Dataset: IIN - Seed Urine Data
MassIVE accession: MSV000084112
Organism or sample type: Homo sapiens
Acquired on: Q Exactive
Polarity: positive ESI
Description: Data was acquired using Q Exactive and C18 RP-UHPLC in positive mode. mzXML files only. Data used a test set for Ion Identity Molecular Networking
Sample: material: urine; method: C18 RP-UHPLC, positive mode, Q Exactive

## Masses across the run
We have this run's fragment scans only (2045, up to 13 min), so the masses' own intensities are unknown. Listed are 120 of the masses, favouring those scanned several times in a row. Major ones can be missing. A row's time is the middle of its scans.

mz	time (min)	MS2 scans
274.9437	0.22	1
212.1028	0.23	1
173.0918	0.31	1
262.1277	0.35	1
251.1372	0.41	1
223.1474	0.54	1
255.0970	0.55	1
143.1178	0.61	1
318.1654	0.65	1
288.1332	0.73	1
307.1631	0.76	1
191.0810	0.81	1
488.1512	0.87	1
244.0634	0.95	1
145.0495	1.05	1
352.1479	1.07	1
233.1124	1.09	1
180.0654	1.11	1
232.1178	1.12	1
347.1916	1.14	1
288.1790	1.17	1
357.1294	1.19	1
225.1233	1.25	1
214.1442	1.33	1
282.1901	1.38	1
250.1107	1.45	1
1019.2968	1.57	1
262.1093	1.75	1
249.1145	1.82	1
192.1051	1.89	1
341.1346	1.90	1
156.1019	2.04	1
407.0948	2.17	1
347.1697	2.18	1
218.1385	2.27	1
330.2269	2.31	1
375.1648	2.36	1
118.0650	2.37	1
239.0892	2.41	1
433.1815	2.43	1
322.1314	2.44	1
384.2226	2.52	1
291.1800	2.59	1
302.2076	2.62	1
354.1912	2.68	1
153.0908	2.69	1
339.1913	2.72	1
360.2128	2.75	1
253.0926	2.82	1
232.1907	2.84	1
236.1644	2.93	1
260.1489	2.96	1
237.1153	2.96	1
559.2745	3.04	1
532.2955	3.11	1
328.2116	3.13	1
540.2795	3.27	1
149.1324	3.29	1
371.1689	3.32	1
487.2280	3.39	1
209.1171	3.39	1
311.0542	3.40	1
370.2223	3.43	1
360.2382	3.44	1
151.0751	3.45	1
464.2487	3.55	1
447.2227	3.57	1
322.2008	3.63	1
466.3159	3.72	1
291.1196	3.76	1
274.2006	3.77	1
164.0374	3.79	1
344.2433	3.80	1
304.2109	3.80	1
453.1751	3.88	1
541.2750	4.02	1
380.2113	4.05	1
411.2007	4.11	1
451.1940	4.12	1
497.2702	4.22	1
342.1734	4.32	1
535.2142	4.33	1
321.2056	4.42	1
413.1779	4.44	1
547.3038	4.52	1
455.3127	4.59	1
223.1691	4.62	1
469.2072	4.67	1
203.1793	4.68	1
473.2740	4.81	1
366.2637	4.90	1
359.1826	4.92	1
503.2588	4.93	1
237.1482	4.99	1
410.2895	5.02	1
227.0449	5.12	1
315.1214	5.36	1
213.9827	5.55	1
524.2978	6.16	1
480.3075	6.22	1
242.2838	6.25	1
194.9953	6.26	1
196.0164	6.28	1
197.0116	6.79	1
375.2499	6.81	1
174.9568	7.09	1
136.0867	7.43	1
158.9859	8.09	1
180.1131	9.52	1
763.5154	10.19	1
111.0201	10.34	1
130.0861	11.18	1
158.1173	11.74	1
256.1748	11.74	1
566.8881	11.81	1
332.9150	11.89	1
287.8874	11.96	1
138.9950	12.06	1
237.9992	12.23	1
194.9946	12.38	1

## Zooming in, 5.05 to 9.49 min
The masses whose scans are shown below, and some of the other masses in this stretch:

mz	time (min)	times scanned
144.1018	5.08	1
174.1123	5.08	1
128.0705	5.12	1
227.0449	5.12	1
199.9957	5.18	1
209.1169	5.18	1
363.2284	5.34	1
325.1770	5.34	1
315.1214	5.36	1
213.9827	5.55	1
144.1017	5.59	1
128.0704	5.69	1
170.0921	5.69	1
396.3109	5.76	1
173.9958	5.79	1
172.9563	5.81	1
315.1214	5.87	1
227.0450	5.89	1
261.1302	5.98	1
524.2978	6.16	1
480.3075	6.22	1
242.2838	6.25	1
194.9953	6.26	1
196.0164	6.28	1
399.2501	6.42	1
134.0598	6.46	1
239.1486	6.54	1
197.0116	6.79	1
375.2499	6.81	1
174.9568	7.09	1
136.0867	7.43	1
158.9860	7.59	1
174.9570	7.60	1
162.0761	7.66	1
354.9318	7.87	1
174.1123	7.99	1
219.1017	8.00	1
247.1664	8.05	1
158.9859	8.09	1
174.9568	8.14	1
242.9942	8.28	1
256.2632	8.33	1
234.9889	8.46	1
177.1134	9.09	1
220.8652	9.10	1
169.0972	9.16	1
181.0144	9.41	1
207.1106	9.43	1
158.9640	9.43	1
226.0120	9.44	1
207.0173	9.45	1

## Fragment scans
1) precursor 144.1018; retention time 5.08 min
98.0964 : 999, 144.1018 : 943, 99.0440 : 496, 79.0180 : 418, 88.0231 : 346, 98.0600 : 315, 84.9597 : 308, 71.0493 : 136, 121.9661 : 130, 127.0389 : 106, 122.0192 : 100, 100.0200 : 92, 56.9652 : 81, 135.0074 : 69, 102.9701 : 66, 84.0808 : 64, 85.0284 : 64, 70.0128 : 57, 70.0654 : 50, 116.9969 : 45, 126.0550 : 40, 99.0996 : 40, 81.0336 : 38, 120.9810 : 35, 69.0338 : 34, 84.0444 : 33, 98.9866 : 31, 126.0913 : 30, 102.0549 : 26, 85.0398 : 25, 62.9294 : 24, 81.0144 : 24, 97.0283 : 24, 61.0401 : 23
Composition C7H14NO2+; not identified further. Confidence 1.00.
Annotated peaks:
- 70.0654 C4H8N+
- 71.0493 C4H7O+
- 79.0180 C5H3O+
- 84.0808 C5H10N+
- 85.0284 C4H5O2+
- 98.0600 C5H8NO+
- 98.0964 C6H12N+
- 99.0440 C5H7O2+
- 144.1018 C7H14NO2+ (precursor)

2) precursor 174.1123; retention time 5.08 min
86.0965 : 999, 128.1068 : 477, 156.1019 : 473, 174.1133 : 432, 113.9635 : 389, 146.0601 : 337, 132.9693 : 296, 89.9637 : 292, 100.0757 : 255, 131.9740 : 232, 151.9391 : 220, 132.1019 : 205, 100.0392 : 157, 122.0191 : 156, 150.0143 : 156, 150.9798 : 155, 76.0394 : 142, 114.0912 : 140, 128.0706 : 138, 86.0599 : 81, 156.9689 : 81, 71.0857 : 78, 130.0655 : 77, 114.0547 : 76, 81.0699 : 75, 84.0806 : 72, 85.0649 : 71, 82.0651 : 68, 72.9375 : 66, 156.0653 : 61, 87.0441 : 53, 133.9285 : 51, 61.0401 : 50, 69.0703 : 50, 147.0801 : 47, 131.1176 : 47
Likely formula C8H15NO3 ([M+H]+, ion C8H16NO3+). Confidence 0.95.
Annotated peaks:
- 69.0703 C5H9+
- 71.0857 C5H11+
- 76.0394 C2H6NO2+
- 81.0699 C6H9+
- 82.0651 C5H8N+
- 84.0806 C5H10N+
- 85.0649 C5H9O+
- 86.0599 C4H8NO+
- 86.0965 C5H12N+
- 87.0441 C4H7O2+
- 100.0392 C4H6NO2+
- 100.0757 C5H10NO+
- 114.0547 C5H8NO2+
- 114.0912 C6H12NO+
- 128.0706 C6H10NO2+
- 128.1068 C7H14NO+
- 132.1019 C6H14NO2+
- 156.1019 C8H14NO2+
- 174.1133 C8H16NO3+ (precursor)
Ranked candidates for C8H15NO3 [M+H]+:
- 0.12 N-acetyl-l-leucine, CC(=O)NC(CC(C)C)C(=O)O
- 0.04 N-Acetyl-allo-isoleucine, CCC(C)C(NC(C)=O)C(=O)O
- 0.04 N-acetyl-d-norleucine, CCCCC(NC(C)=O)C(=O)O
- 0.80 something else

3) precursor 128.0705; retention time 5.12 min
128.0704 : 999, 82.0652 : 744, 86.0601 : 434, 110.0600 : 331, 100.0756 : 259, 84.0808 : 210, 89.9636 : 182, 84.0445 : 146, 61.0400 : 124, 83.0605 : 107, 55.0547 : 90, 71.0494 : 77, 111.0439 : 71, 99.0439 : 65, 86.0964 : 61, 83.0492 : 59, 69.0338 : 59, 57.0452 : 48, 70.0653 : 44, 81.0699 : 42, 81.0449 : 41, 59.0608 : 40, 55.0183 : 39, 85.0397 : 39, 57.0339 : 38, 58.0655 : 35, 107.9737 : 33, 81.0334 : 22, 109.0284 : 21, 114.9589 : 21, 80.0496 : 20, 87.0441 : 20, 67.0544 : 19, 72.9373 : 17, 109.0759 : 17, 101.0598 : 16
Composition C6H10NO2+; not identified further. Confidence 1.00.
Annotated peaks:
- 55.0183 C3H3O+
- 55.0547 C4H7+
- 57.0339 C3H5O+
- 58.0655 C3H8N+
- 69.0338 C4H5O+
- 70.0653 C4H8N+
- 71.0494 C4H7O+
- 82.0652 C5H8N+
- 83.0492 C5H7O+
- 84.0445 C4H6NO+
- 84.0808 C5H10N+
- 86.0601 C4H8NO+
- 99.0439 C5H7O2+
- 100.0756 C5H10NO+
- 110.0600 C6H8NO+
- 111.0439 C6H7O2+
- 128.0704 C6H10NO2+ (precursor)

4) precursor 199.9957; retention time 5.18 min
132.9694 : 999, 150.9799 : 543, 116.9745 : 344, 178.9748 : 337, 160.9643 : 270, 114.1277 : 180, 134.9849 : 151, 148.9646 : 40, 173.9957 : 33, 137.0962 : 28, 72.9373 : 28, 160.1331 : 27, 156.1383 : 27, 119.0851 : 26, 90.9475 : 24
Reads as inorganic or metal-containing ion. Confidence 0.80.

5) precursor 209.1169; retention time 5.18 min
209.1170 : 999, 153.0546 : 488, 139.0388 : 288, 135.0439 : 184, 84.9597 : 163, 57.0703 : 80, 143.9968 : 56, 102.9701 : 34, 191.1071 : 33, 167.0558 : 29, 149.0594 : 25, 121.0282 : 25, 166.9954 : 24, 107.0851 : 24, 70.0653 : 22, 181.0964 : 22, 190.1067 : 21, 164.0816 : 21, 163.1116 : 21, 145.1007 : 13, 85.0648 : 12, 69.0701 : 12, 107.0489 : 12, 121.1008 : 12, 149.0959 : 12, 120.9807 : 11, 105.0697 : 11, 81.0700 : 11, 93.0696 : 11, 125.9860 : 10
Composition C12H17O3+; not identified further. Confidence 1.00.
Annotated peaks:
- 57.0703 C4H9+
- 107.0851 C8H11+
- 121.0282 C7H5O2+
- 135.0439 C8H7O2+
- 139.0388 C7H7O3+
- 149.0594 C9H9O2+
- 153.0546 C8H9O3+
- 163.1116 C11H15O+
- 191.1071 C12H15O2+
- 209.1170 C12H17O3+ (precursor)
Ranked candidates for C12H16O3 [M+H]+:
- 0.10 1-(2,4-dihydroxyphenyl)-3-methylpentan-1-one, CCC(C)CC(=O)c1ccc(O)cc1O
- 0.03 1-(2,4-dihydroxyphenyl)-3,3-dimethylbutan-1-one, CC(C)(C)CC(=O)c1ccc(O)cc1O
- 0.87 something else

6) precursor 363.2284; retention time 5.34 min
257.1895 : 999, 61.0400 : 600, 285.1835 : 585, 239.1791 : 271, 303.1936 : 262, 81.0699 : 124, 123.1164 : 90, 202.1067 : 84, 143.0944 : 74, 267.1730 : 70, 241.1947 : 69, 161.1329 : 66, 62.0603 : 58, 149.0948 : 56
Fragments with one fitting formula: 161.1329 C12H17+, 123.1164 C9H15+, 81.0699 C6H9+, 62.0603 C2H8NO+. Formula: undetermined. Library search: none.

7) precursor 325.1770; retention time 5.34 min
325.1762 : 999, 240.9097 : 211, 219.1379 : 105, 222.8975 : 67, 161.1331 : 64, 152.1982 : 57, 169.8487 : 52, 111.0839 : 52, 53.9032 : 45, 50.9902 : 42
Tentative composition C19H26NaO3+. Another ion of the same compound would help confirm this.

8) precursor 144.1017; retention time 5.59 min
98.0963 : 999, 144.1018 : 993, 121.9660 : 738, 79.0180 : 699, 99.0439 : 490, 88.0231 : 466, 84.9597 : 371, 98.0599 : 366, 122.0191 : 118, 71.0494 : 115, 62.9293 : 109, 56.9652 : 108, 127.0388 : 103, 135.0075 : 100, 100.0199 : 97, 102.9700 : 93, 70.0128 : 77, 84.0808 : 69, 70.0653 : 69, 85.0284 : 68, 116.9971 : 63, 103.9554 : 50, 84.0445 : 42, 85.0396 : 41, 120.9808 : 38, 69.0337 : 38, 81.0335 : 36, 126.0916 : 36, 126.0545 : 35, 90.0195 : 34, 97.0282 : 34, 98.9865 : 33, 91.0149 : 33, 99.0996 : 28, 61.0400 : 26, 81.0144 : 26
Composition C7H14NO2+; not identified further. Confidence 0.95.
Annotated peaks:
- 70.0653 C4H8N+
- 71.0494 C4H7O+
- 79.0180 C5H3O+
- 84.0445 C4H6NO+
- 84.0808 C5H10N+
- 85.0284 C4H5O2+
- 98.0599 C5H8NO+
- 98.0963 C6H12N+
- 99.0439 C5H7O2+
- 144.1018 C7H14NO2+ (precursor)

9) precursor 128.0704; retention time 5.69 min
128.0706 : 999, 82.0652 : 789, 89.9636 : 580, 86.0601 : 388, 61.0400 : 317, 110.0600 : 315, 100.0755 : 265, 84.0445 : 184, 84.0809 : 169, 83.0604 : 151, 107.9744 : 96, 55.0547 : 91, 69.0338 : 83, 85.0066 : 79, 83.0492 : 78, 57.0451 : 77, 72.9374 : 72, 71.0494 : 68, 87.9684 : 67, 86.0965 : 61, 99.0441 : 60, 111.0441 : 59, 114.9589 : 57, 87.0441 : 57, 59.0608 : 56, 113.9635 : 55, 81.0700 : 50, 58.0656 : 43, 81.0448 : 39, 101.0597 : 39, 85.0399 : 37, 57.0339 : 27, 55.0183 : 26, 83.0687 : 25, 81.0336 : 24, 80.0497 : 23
Composition C6H10NO2+; not identified further. Confidence 1.00.
Annotated peaks:
- 55.0547 C4H7+
- 58.0656 C3H8N+
- 69.0338 C4H5O+
- 71.0494 C4H7O+
- 82.0652 C5H8N+
- 83.0492 C5H7O+
- 84.0445 C4H6NO+
- 84.0809 C5H10N+
- 86.0601 C4H8NO+
- 87.0441 C4H7O2+
- 99.0441 C5H7O2+
- 100.0755 C5H10NO+
- 101.0597 C5H9O2+
- 110.0600 C6H8NO+
- 111.0441 C6H7O2+
- 128.0706 C6H10NO2+ (precursor)

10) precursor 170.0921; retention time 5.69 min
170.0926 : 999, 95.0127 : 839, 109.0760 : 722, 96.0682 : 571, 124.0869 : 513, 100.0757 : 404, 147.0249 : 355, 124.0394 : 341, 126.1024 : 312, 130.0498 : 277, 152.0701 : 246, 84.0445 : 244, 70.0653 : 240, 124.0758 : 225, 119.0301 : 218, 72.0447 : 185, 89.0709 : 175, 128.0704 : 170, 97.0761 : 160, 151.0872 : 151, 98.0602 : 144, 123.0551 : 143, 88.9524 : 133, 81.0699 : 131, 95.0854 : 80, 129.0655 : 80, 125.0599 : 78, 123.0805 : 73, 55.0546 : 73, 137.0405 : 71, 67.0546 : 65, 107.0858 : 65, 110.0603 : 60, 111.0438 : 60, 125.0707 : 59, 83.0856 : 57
Likely formula C7H11N3O2 ([M+H]+, ion C7H12N3O2+). Confidence 0.97.
Annotated peaks:
- 55.0546 C4H7+
- 67.0546 C5H7+
- 70.0653 C4H8N+
- 72.0447 C3H6NO+
- 81.0699 C6H9+
- 83.0856 C6H11+
- 84.0445 C4H6NO+
- 89.0709 C3H9N2O+
- 95.0127 C5H3O2+
- 97.0761 C5H9N2+
- 98.0602 C5H8NO+
- 100.0757 C5H10NO+
- 109.0760 C6H9N2+
- 110.0603 C6H8NO+
- 111.0438 C6H7O2+
- 123.0551 C6H7N2O+
- 124.0394 C6H6NO2+
- 124.0869 C6H10N3+
- 125.0707 C6H9N2O+
- 126.1024 C6H12N3+
- 128.0704 C6H10NO2+
- 129.0655 C5H9N2O2+
- 170.0926 C7H12N3O2+ (precursor)
Ranked candidates:
- 0.08 3-methylhistidine, C[n+]1c[nH]cc1CC(N)C(=O)O as [M+H]+
- 0.08 1-Methyl-L-histidine, Cn1cnc(CC(N)C(=O)O)c1 as [M+H]+
- 0.84 something else

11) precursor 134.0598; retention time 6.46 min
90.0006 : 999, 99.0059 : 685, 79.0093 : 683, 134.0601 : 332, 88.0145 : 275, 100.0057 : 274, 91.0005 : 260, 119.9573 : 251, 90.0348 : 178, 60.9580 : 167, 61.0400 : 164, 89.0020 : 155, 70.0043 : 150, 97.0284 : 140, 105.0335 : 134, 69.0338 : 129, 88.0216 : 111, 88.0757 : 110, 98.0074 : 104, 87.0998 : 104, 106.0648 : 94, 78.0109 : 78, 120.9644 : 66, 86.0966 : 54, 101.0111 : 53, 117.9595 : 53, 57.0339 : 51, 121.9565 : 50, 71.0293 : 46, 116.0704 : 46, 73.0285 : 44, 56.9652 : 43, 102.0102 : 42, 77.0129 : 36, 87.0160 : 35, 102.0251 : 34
Tentative composition C8H8NO+. May be an in-source fragment. Some main peaks are unassigned, so the spectrum may be mixed.

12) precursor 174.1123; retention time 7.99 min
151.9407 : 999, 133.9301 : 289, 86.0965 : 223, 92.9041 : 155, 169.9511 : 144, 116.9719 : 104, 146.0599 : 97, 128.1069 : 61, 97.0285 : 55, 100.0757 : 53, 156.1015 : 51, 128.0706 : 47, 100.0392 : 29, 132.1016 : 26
Likely formula C8H15NO3 ([M+H]+, ion C8H16NO3+). Some main peaks are unassigned, so the spectrum may be mixed.

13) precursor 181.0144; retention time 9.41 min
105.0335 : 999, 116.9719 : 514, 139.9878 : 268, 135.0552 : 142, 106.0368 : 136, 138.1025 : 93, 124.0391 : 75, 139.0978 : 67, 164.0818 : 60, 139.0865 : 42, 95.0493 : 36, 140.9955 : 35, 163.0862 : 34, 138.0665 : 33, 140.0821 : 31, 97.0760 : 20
Reads as inorganic or metal-containing ion. A better scan would help confirm this. Confidence 0.78.

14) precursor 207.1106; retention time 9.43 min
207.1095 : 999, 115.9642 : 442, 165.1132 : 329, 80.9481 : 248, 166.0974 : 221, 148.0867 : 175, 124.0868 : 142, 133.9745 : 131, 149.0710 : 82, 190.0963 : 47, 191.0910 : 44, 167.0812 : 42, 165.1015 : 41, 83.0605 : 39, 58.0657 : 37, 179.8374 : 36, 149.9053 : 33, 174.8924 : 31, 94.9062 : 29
Fragments with one fitting formula: 166.0974 C8H12N3O+, 148.0867 C8H10N3+, 83.0605 C4H7N2+, 58.0657 C3H8N+. Formula: undetermined. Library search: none.

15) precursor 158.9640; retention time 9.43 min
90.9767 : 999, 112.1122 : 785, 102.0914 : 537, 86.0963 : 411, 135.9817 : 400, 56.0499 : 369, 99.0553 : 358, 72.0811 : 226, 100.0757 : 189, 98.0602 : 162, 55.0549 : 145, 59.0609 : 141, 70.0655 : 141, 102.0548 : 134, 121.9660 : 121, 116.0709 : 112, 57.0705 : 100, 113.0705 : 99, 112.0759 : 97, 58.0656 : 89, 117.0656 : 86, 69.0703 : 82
Reads as salt cluster ion. A better scan would help confirm this. Confidence 0.78.

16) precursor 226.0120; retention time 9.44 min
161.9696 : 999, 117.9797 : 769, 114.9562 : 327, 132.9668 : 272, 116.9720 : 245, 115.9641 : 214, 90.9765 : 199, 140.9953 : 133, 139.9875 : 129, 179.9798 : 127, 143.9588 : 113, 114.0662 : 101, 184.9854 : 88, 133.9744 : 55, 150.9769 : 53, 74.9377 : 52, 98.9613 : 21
Reads as inorganic or metal-containing ion. Confidence 0.80.

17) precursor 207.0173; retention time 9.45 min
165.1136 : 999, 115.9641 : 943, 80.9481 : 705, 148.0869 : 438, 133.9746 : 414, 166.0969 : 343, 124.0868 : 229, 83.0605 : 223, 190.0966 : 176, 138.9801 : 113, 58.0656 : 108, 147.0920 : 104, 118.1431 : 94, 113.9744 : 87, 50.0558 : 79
Fragments with one fitting formula: 83.0605 C4H7N2+, 58.0656 C3H8N+. Formula: undetermined. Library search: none.

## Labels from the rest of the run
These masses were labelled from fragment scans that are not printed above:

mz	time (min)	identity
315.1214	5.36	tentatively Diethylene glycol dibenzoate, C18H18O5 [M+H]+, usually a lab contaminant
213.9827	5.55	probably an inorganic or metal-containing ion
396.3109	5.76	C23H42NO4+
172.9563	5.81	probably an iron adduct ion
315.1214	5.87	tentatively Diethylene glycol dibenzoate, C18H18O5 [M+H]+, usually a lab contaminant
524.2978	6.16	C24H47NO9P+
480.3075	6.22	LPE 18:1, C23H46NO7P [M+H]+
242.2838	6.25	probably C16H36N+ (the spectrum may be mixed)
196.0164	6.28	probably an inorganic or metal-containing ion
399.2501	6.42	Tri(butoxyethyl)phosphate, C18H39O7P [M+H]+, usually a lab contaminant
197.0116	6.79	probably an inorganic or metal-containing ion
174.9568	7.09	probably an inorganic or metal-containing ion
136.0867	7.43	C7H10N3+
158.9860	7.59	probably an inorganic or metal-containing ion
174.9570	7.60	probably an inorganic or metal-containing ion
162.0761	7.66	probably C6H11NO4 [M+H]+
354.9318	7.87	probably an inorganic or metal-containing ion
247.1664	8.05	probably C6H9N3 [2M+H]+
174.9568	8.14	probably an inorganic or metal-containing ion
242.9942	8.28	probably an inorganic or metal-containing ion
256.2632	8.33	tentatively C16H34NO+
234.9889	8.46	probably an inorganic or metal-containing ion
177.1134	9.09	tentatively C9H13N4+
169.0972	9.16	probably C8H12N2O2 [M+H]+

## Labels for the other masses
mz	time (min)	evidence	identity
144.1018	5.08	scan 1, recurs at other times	C7H14NO2+ (perhaps background, or a peak's tail)
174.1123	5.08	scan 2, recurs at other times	probably C8H15NO3 [M+H]+ (perhaps background, or a peak's tail)
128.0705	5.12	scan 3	C6H10NO2+
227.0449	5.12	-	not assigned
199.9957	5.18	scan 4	probably an inorganic or metal-containing ion
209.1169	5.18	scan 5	C12H17O3+
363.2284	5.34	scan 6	not assigned
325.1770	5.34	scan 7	tentatively C19H26NaO3+
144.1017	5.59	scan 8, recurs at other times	C7H14NO2+ (perhaps background, or a peak's tail)
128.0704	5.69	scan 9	C6H10NO2+
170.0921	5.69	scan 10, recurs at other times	probably C7H11N3O2 [M+H]+ (perhaps background, or a peak's tail)
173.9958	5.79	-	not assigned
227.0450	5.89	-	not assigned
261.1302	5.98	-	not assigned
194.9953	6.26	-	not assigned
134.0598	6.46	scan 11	tentatively C8H8NO+ (the spectrum may be mixed)
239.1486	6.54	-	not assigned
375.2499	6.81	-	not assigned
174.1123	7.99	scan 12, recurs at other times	probably C8H15NO3 [M+H]+ (the spectrum may be mixed) (perhaps background, or a peak's tail)
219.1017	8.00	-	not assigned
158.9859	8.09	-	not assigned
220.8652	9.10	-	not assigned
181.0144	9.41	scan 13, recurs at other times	probably an inorganic or metal-containing ion (perhaps background, or a peak's tail)
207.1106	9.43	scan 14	not assigned
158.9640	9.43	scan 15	probably a salt cluster ion
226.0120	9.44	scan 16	probably an inorganic or metal-containing ion
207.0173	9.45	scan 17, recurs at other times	not assigned (perhaps background, or a peak's tail)